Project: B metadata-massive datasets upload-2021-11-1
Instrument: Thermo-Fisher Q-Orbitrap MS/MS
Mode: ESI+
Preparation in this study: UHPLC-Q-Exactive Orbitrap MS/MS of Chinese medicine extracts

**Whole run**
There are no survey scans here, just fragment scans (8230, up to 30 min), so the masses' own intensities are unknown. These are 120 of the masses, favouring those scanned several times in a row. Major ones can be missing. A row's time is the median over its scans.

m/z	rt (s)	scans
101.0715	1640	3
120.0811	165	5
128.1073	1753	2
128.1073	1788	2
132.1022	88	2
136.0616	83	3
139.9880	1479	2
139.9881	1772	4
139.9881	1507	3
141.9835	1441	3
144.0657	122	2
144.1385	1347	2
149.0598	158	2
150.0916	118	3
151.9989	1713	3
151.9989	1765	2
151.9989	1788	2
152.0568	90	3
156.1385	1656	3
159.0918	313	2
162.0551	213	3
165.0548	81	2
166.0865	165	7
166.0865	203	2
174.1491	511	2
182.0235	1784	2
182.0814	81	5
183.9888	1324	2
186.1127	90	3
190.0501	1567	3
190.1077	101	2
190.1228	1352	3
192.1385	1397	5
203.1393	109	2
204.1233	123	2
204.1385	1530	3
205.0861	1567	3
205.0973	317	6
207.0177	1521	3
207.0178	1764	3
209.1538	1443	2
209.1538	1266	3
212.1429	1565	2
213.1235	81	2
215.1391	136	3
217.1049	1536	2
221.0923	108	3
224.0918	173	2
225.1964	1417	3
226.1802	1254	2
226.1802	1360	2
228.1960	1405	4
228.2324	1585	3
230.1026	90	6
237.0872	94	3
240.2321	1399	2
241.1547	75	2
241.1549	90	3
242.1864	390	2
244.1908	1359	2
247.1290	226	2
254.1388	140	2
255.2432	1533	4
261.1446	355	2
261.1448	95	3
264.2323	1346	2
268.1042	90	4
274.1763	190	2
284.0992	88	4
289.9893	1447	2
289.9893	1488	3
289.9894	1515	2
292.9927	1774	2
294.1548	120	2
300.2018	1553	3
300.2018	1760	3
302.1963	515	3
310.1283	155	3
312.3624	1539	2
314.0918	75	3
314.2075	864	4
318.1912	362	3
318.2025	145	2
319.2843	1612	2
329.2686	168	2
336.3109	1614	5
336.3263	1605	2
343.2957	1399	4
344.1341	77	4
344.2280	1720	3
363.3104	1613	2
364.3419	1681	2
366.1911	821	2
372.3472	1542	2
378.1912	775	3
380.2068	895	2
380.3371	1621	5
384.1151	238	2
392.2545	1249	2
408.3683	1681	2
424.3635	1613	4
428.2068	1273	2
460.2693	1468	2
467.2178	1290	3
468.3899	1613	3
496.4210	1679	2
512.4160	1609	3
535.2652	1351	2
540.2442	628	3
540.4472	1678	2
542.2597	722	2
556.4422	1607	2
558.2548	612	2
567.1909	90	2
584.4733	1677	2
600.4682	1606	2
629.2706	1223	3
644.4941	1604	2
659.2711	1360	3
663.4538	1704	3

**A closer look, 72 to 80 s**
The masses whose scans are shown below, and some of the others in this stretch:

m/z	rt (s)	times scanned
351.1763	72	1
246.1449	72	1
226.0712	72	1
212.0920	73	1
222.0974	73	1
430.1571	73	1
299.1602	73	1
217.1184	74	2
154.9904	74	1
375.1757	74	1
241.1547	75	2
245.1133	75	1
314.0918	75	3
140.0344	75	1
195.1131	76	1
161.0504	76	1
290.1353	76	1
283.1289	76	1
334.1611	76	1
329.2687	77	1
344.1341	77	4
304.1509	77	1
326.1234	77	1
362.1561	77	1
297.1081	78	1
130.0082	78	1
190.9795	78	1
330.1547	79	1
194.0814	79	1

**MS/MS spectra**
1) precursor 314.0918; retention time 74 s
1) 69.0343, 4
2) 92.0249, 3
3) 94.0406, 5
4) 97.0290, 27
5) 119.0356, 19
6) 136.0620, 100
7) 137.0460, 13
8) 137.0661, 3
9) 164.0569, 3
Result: Formula C11H15N5O4S, ion [M+H]+. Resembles 5'-Deoxy-5'-(methylsulfinyl)adenosine (c12ncnc(N)c1ncn2C1OC(CS(C)=O)C(O)C1O) but not peak for peak; possibly an isomer. Belongs to Nucleosides, nucleotides, and analogues > 5'-deoxyribonucleosides.
Fragment ions: 164.0569 C6H6N5O+; 136.0620 C5H6N5+; 119.0356 C5H3N4+; 97.0290 C5H5O2+; 69.0343 C4H5O+

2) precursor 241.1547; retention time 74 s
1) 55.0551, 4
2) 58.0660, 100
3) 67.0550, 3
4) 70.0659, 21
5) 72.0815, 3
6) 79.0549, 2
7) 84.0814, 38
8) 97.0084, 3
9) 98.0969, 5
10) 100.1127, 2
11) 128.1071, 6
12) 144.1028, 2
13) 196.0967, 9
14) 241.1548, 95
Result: Composition C12H21N2O3+; not identified further. Confidence 1.00. Class: Carboxylic acids and derivatives.
Fragment ions: 241.1548 precursor; 196.0967 C10H14NO3+ (C2H7N lost); 128.1071 C7H14NO+; 98.0969 C6H12N+; 84.0814 C5H10N+; 70.0659 C4H8N+; 58.0660 C3H8N+; 55.0551 C4H7+

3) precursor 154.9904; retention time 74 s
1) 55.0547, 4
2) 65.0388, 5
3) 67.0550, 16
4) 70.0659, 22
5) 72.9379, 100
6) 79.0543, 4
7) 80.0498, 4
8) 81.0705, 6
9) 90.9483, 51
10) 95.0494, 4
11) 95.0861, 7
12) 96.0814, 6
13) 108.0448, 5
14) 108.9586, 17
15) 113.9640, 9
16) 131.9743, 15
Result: Reads as inorganic or metal-containing ion. Confidence 0.80.

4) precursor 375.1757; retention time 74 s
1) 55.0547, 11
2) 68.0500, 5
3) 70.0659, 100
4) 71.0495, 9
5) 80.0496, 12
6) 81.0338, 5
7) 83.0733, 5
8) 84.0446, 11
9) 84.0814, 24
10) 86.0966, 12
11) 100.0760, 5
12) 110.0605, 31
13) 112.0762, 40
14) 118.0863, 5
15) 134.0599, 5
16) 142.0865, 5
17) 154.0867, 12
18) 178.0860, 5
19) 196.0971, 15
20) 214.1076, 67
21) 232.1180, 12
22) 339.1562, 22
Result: Neutral losses: 2 H2O to 339.1562. Fragments with one fitting formula: 154.0867 C8H12NO2+, 142.0865 C7H12NO2+, 118.0863 C5H12NO2+, 112.0762 C6H10NO+, 110.0605 C6H8NO+, 100.0760 C5H10NO+, 86.0966 C5H12N+, 84.0814 C5H10N+, 84.0446 C4H6NO+, 80.0496 C5H6N+, 71.0495 C4H7O+, 55.0547 C4H7+.

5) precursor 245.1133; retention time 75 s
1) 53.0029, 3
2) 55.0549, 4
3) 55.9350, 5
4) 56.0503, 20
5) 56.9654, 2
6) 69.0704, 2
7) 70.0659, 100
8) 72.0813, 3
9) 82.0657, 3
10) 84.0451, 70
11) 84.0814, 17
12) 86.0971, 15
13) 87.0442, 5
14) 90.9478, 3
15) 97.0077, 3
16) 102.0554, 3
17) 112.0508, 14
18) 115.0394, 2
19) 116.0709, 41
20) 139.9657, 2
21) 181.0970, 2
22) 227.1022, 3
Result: Ion C10H17N2O5+, likely [M+H]+ of C10H16N2O5; structure open. Confidence 0.99. Class: Carboxylic acids and derivatives.
Structure candidates for C10H16N2O5 [M+H]+, most likely first: 0.44 Glu-Pro, NC(CCC(=O)O)C(=O)N1CCCC1C(=O)O; 0.04 NC(CCC(=O)O)C(=O)OC(=O)C1CCCN1; 0.04 NC(CCC(=O)OC(=O)C1CCCN1)C(=O)O; 0.03 gamma-Glutamylproline, NC(CCC(=O)N1CCCC1C(=O)O)C(=O)O; 0.45 other
Fragment ions: 116.0709 C5H10NO2+; 87.0442 C4H7O2+; 86.0971 C5H12N+; 84.0814 C5H10N+; 84.0451 C4H6NO+; 70.0659 C4H8N+; 56.0503 C3H6N+; 55.0549 C4H7+

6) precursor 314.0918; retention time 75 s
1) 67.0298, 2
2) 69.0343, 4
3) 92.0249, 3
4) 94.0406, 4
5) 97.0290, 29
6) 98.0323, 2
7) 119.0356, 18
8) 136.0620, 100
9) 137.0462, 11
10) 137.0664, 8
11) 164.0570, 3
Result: Tentative: 5'-Deoxy-5'-(methylsulfinyl)adenosine (C11H15N5O4S, [M+H]+), C1(n2cnc3c(N)ncnc32)OC(CS(C)=O)C(O)C1O, or a close isomer. Belongs to 5'-deoxyribonucleosides.
Fragment ions: 164.0570 C6H6N5O+; 136.0620 C5H6N5+; 119.0356 C5H3N4+; 97.0290 C5H5O2+; 69.0343 C4H5O+

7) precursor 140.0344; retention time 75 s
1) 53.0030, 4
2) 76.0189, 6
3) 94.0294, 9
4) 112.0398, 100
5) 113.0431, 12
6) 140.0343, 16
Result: Ion C6H6NO3+, likely [M+H]+ of C6H5NO3; structure open. Confidence 0.99.
Structure candidates for C6H5NO3 [M+H]+, most likely first: 0.47 5-Hydroxypicolinic acid, O=C(O)c1ccc(O)cn1; 0.05 (5-hydroxy-2-pyridinyl) formate, O=COc1ccc(O)cn1; 0.48 other
Fragment ions: 140.0343 precursor; 112.0398 C5H6NO2+ (CO lost); 94.0294 C5H4NO+ (CH2O2 lost); 53.0030 C3HO+ (C3H5NO2 lost)

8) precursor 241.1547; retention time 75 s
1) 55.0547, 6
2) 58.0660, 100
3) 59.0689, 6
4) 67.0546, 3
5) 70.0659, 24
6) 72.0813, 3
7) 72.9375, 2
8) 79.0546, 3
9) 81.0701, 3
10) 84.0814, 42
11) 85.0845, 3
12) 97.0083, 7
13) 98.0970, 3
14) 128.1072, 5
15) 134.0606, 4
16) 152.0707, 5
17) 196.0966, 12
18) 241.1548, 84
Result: Composition C12H21N2O3+; not identified further. Confidence 1.00. Class: Carboxylic acids and derivatives.
Fragment ions: 241.1548 precursor; 196.0966 C10H14NO3+ (C2H7N lost); 152.0707 C8H10NO2+ (C4H11NO lost); 128.1072 C7H14NO+; 84.0814 C5H10N+; 70.0659 C4H8N+; 58.0660 C3H8N+; 55.0547 C4H7+

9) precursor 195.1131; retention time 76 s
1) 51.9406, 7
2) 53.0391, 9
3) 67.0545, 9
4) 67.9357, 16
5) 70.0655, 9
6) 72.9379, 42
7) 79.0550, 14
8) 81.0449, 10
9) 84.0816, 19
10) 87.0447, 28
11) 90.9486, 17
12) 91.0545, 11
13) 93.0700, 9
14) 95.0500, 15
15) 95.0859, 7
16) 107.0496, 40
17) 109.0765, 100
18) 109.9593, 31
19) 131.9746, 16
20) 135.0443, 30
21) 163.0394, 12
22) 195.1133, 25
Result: Best ion formula, uncertain: C10H15N2O2+. Confidence 0.57.
Fragment ions: 195.1133 precursor; 135.0443 C8H7O2+ (C2H8N2 lost); 109.0765 C6H9N2+ (C4H6O2 lost); 107.0496 C7H7O+ (C3H8N2O lost); 95.0859 C7H11+; 95.0500 C6H7O+; 93.0700 C7H9+; 91.0545 C7H7+; 87.0447 C4H7O2+; 84.0816 C5H10N+; 81.0449 C4H5N2+; 79.0550 C6H7+; 70.0655 C4H8N+; 67.0545 C5H7+; 53.0391 C4H5+

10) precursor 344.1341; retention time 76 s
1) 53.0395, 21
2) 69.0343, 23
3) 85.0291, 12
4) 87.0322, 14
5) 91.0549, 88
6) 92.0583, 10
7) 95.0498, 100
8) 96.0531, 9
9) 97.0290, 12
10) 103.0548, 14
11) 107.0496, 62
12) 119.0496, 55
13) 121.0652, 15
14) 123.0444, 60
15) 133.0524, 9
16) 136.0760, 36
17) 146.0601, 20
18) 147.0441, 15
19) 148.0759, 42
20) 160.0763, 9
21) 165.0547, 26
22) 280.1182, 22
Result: Likely N-Fructosyl tyrosine, O=C(O)C(Cc1ccc(O)cc1)NCC1(O)OC(CO)C(O)C1O or a close isomer (C15H21NO8, [M+H]+). Confidence 0.74. Class: Carboxylic acids and derivatives.
Structure candidates for C15H21NO8 [M+H]+, most likely first: 0.24 N-Fructosyl tyrosine, O=C(O)C(Cc1ccc(O)cc1)NCC1(O)OC(CO)C(O)C1O; 0.09 N-(1-deoxy-fructopyranos-1-yl)-tyrosine betaine, O=C(O)C(Cc1ccc(O)cc1)NCC1(O)OCC(O)C(O)C1O; 0.03 O=C(O)C(Cc1ccc(O)cc1)NC1(CO)OC(CO)C(O)C1O; 0.64 other
Fragment ions: 280.1182 C14H18NO5+ (CH2O2 + H2O lost); 165.0547 C9H9O3+; 160.0763 C10H10NO+; 148.0759 C9H10NO+; 147.0441 C9H7O2+; 146.0601 C9H8NO+; 136.0760 C8H10NO+; 123.0444 C7H7O2+; 121.0652 C8H9O+; 119.0496 C8H7O+; 107.0496 C7H7O+; 103.0548 C8H7+; 97.0290 C5H5O2+; 95.0498 C6H7O+; 91.0549 C7H7+; 85.0291 C4H5O2+; 69.0343 C4H5O+; 53.0395 C4H5+

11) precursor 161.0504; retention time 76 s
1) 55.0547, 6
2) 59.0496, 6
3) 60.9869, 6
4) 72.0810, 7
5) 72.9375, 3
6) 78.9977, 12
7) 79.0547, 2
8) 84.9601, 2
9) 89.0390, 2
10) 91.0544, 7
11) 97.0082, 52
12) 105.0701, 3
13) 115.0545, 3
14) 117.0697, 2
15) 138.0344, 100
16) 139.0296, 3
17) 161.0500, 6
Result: No annotation.

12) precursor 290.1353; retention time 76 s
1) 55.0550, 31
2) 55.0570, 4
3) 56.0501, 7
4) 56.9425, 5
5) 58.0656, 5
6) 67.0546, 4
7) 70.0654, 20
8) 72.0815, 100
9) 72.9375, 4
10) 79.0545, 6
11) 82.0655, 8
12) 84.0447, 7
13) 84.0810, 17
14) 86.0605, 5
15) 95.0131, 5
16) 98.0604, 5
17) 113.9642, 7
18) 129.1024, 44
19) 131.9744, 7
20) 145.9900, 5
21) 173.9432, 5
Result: Fragments with one fitting formula: 129.1024 C6H13N2O+, 98.0604 C5H8NO+, 84.0810 C5H10N+, 84.0447 C4H6NO+, 82.0655 C5H8N+, 79.0545 C6H7+, 70.0654 C4H8N+, 56.0501 C3H6N+.

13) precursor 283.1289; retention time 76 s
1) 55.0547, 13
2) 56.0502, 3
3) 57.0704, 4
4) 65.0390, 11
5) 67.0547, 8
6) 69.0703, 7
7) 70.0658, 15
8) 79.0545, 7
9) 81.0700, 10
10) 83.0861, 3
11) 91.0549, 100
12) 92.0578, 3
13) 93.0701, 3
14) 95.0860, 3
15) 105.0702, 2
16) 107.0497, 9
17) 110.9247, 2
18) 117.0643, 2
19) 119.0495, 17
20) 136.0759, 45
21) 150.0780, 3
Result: Ion C13H19N2O5+, likely [M+H]+ of C13H18N2O5; structure open. Confidence 0.83. Class: Carboxylic acids and derivatives.
Fragment ions: 136.0759 C8H10NO+; 119.0495 C8H7O+; 107.0497 C7H7O+; 91.0549 C7H7+; 81.0700 C6H9+; 79.0545 C6H7+; 70.0658 C4H8N+; 69.0703 C5H9+; 67.0547 C5H7+; 65.0390 C5H5+; 55.0547 C4H7+

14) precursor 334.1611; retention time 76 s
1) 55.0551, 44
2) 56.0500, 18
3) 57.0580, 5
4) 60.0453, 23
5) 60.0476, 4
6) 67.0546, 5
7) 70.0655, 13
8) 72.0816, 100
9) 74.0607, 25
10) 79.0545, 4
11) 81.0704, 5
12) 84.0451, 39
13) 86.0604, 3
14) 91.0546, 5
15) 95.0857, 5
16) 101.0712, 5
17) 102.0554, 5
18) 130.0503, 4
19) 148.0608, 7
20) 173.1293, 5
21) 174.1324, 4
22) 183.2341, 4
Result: Best ion formula, uncertain: C13H24N3O7+. The call may need more than this one scan. Confidence 0.59.
Structure candidates for C13H23N3O7 [M+H]+, most likely first: 0.22 Thr-Asp-Val, CC(C)C(NC(=O)C(CC(=O)O)NC(=O)C(N)C(C)O)C(=O)O; 0.03 Thr-Val-Asp, CC(C)C(NC(=O)C(N)C(C)O)C(=O)NC(CC(=O)O)C(=O)O; 0.75 other
Fragment ions: 173.1293 C8H17N2O2+; 148.0608 C5H10NO4+; 102.0554 C4H8NO2+; 101.0712 C4H9N2O+; 95.0857 C7H11+; 91.0546 C7H7+; 84.0451 C4H6NO+; 81.0704 C6H9+; 79.0545 C6H7+; 74.0607 C3H8NO+; 72.0816 C4H10N+; 70.0655 C4H8N+; 67.0546 C5H7+; 60.0453 C2H6NO+; 56.0500 C3H6N+; 55.0551 C4H7+

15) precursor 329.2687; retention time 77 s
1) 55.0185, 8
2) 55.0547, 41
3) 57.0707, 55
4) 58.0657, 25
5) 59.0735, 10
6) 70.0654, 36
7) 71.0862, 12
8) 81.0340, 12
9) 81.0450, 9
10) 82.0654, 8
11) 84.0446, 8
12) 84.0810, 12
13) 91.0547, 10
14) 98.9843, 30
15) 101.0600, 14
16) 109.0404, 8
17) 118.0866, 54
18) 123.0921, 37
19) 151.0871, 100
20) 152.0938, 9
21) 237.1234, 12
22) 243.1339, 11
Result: Fragments with one fitting formula: 123.0921 C7H11N2+, 118.0866 C5H12NO2+, 101.0600 C5H9O2+, 91.0547 C7H7+, 84.0810 C5H10N+, 84.0446 C4H6NO+, 82.0654 C5H8N+, 81.0450 C4H5N2+, 81.0340 C5H5O+, 71.0862 C5H11+, 70.0654 C4H8N+, 58.0657 C3H8N+, 55.0547 C4H7+.

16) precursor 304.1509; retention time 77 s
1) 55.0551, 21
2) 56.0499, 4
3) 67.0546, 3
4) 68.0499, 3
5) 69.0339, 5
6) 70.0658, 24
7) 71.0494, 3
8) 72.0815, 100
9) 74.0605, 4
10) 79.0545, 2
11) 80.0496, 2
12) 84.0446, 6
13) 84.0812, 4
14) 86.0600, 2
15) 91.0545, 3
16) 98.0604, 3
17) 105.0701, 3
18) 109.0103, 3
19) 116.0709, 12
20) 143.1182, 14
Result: Fragments with one fitting formula: 143.1182 C7H15N2O+, 116.0709 C5H10NO2+, 84.0446 C4H6NO+.

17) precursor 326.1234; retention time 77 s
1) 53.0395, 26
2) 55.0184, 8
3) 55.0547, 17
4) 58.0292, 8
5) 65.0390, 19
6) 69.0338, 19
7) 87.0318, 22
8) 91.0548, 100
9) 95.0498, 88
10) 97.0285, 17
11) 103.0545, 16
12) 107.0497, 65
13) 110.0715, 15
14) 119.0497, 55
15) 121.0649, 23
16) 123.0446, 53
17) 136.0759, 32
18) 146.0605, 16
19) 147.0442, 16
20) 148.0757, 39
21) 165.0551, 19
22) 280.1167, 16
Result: Appears at about the same time as scan 10, and together they fit one molecule, C15H21NO8, as [M+H]+ there and [M+H-H2O]+ here. That would make the ion C15H20NO7+.
Fragment ions: 165.0551 C9H9O3+; 148.0757 C9H10NO+; 147.0442 C9H7O2+; 146.0605 C9H8NO+; 136.0759 C8H10NO+; 123.0446 C7H7O2+; 121.0649 C8H9O+; 119.0497 C8H7O+; 107.0497 C7H7O+; 103.0545 C8H7+; 97.0285 C5H5O2+; 95.0498 C6H7O+; 91.0548 C7H7+; 69.0338 C4H5O+; 65.0390 C5H5+; 58.0292 C2H4NO+; 55.0547 C4H7+; 55.0184 C3H3O+; 53.0395 C4H5+

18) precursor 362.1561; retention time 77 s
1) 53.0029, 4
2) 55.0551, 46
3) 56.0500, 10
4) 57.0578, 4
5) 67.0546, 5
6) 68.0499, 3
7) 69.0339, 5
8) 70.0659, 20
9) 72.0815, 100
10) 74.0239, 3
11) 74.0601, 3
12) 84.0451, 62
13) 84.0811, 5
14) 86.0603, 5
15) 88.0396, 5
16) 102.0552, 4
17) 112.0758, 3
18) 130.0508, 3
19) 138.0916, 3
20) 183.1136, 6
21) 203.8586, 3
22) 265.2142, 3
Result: Best ion formula, uncertain: C14H24N3O8+. The call may need more than this one scan. Confidence 0.78.
Fragment ions: 183.1136 C9H15N2O2+; 88.0396 C3H6NO2+; 86.0603 C4H8NO+; 84.0811 C5H10N+; 84.0451 C4H6NO+; 72.0815 C4H10N+; 70.0659 C4H8N+; 69.0339 C4H5O+; 67.0546 C5H7+; 56.0500 C3H6N+; 55.0551 C4H7+

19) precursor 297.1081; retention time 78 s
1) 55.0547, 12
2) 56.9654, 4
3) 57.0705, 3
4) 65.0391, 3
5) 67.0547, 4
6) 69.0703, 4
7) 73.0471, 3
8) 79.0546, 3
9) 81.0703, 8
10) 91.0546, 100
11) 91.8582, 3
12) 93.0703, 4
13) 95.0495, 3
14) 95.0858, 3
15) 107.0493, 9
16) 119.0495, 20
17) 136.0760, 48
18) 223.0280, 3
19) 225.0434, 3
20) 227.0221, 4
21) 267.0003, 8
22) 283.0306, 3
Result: Tentatively Tyrosyl-Aspartate, NC(Cc1ccc(O)cc1)C(=O)NC(CC(=O)O)C(=O)O or a related isomer (C13H16N2O6, [M+H]+). Confidence 0.51. Class: Carboxylic acids and derivatives.
Structure candidates for C13H16N2O6 [M+H]+, most likely first: 0.26 Tyrosyl-Aspartate, NC(Cc1ccc(O)cc1)C(=O)NC(CC(=O)O)C(=O)O; 0.74 other
Fragment ions: 136.0760 C8H10NO+; 119.0495 C8H7O+; 107.0493 C7H7O+; 93.0703 C7H9+; 91.0546 C7H7+; 81.0703 C6H9+; 69.0703 C5H9+; 67.0547 C5H7+; 55.0547 C4H7+

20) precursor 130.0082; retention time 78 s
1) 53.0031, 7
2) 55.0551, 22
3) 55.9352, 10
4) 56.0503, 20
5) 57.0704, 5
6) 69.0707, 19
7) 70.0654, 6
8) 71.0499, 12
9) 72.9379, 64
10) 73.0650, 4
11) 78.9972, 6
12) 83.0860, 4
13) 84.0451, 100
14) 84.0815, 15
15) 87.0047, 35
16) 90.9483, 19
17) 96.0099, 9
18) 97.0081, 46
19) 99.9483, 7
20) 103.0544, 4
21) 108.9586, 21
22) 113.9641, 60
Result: Unassigned.

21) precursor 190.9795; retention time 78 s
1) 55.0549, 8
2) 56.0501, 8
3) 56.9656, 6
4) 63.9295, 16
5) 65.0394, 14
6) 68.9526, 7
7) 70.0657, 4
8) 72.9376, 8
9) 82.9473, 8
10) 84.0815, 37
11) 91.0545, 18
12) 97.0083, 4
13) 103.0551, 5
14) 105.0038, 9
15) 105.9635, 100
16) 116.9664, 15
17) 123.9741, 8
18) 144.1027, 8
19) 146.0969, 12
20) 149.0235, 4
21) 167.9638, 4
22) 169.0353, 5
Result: No annotation.

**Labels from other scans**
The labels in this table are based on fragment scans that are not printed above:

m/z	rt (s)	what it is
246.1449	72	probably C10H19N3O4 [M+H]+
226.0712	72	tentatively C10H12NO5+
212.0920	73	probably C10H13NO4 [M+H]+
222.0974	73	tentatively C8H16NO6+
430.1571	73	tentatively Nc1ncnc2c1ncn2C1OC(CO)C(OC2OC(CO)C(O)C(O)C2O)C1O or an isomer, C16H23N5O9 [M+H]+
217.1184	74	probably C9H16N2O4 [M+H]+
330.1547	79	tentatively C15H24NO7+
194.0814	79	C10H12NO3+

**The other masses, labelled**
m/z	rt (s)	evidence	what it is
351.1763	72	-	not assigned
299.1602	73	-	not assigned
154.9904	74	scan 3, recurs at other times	probably an inorganic or metal-containing ion (perhaps background, or a peak's tail)
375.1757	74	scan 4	not assigned
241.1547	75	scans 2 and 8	C12H21N2O3+
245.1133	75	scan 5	probably C10H16N2O5 [M+H]+
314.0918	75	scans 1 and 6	tentatively 5'-Deoxy-5'-(methylsulfinyl)adenosine or an isomer, C11H15N5O4S [M+H]+
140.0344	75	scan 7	probably C6H5NO3 [M+H]+
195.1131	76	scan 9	tentatively C10H15N2O2+
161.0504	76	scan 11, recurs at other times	not assigned (perhaps background, or a peak's tail)
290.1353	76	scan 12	not assigned
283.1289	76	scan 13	probably C13H18N2O5 [M+H]+
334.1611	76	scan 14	tentatively C13H24N3O7+
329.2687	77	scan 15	not assigned
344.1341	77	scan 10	likely N-Fructosyl tyrosine or an isomer, C15H21NO8 [M+H]+
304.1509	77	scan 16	not assigned
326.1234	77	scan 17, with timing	probably [M+H-H2O]+ of the molecule that gives 344.1341 (likely N-Fructosyl tyrosine or an isomer)
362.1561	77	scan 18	tentatively C14H24N3O8+
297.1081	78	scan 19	tentatively Tyrosyl-Aspartate or an isomer, C13H16N2O6 [M+H]+
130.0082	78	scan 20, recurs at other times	not assigned (perhaps background, or a peak's tail)
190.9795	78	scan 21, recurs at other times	not assigned (perhaps background, or a peak's tail)

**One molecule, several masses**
- At 77 s, 2 masses probably come from one molecule, likely N-Fructosyl tyrosine or an isomer (C15H21NO8): 344.1341 [M+H]+ and 326.1234 [M+H-H2O]+.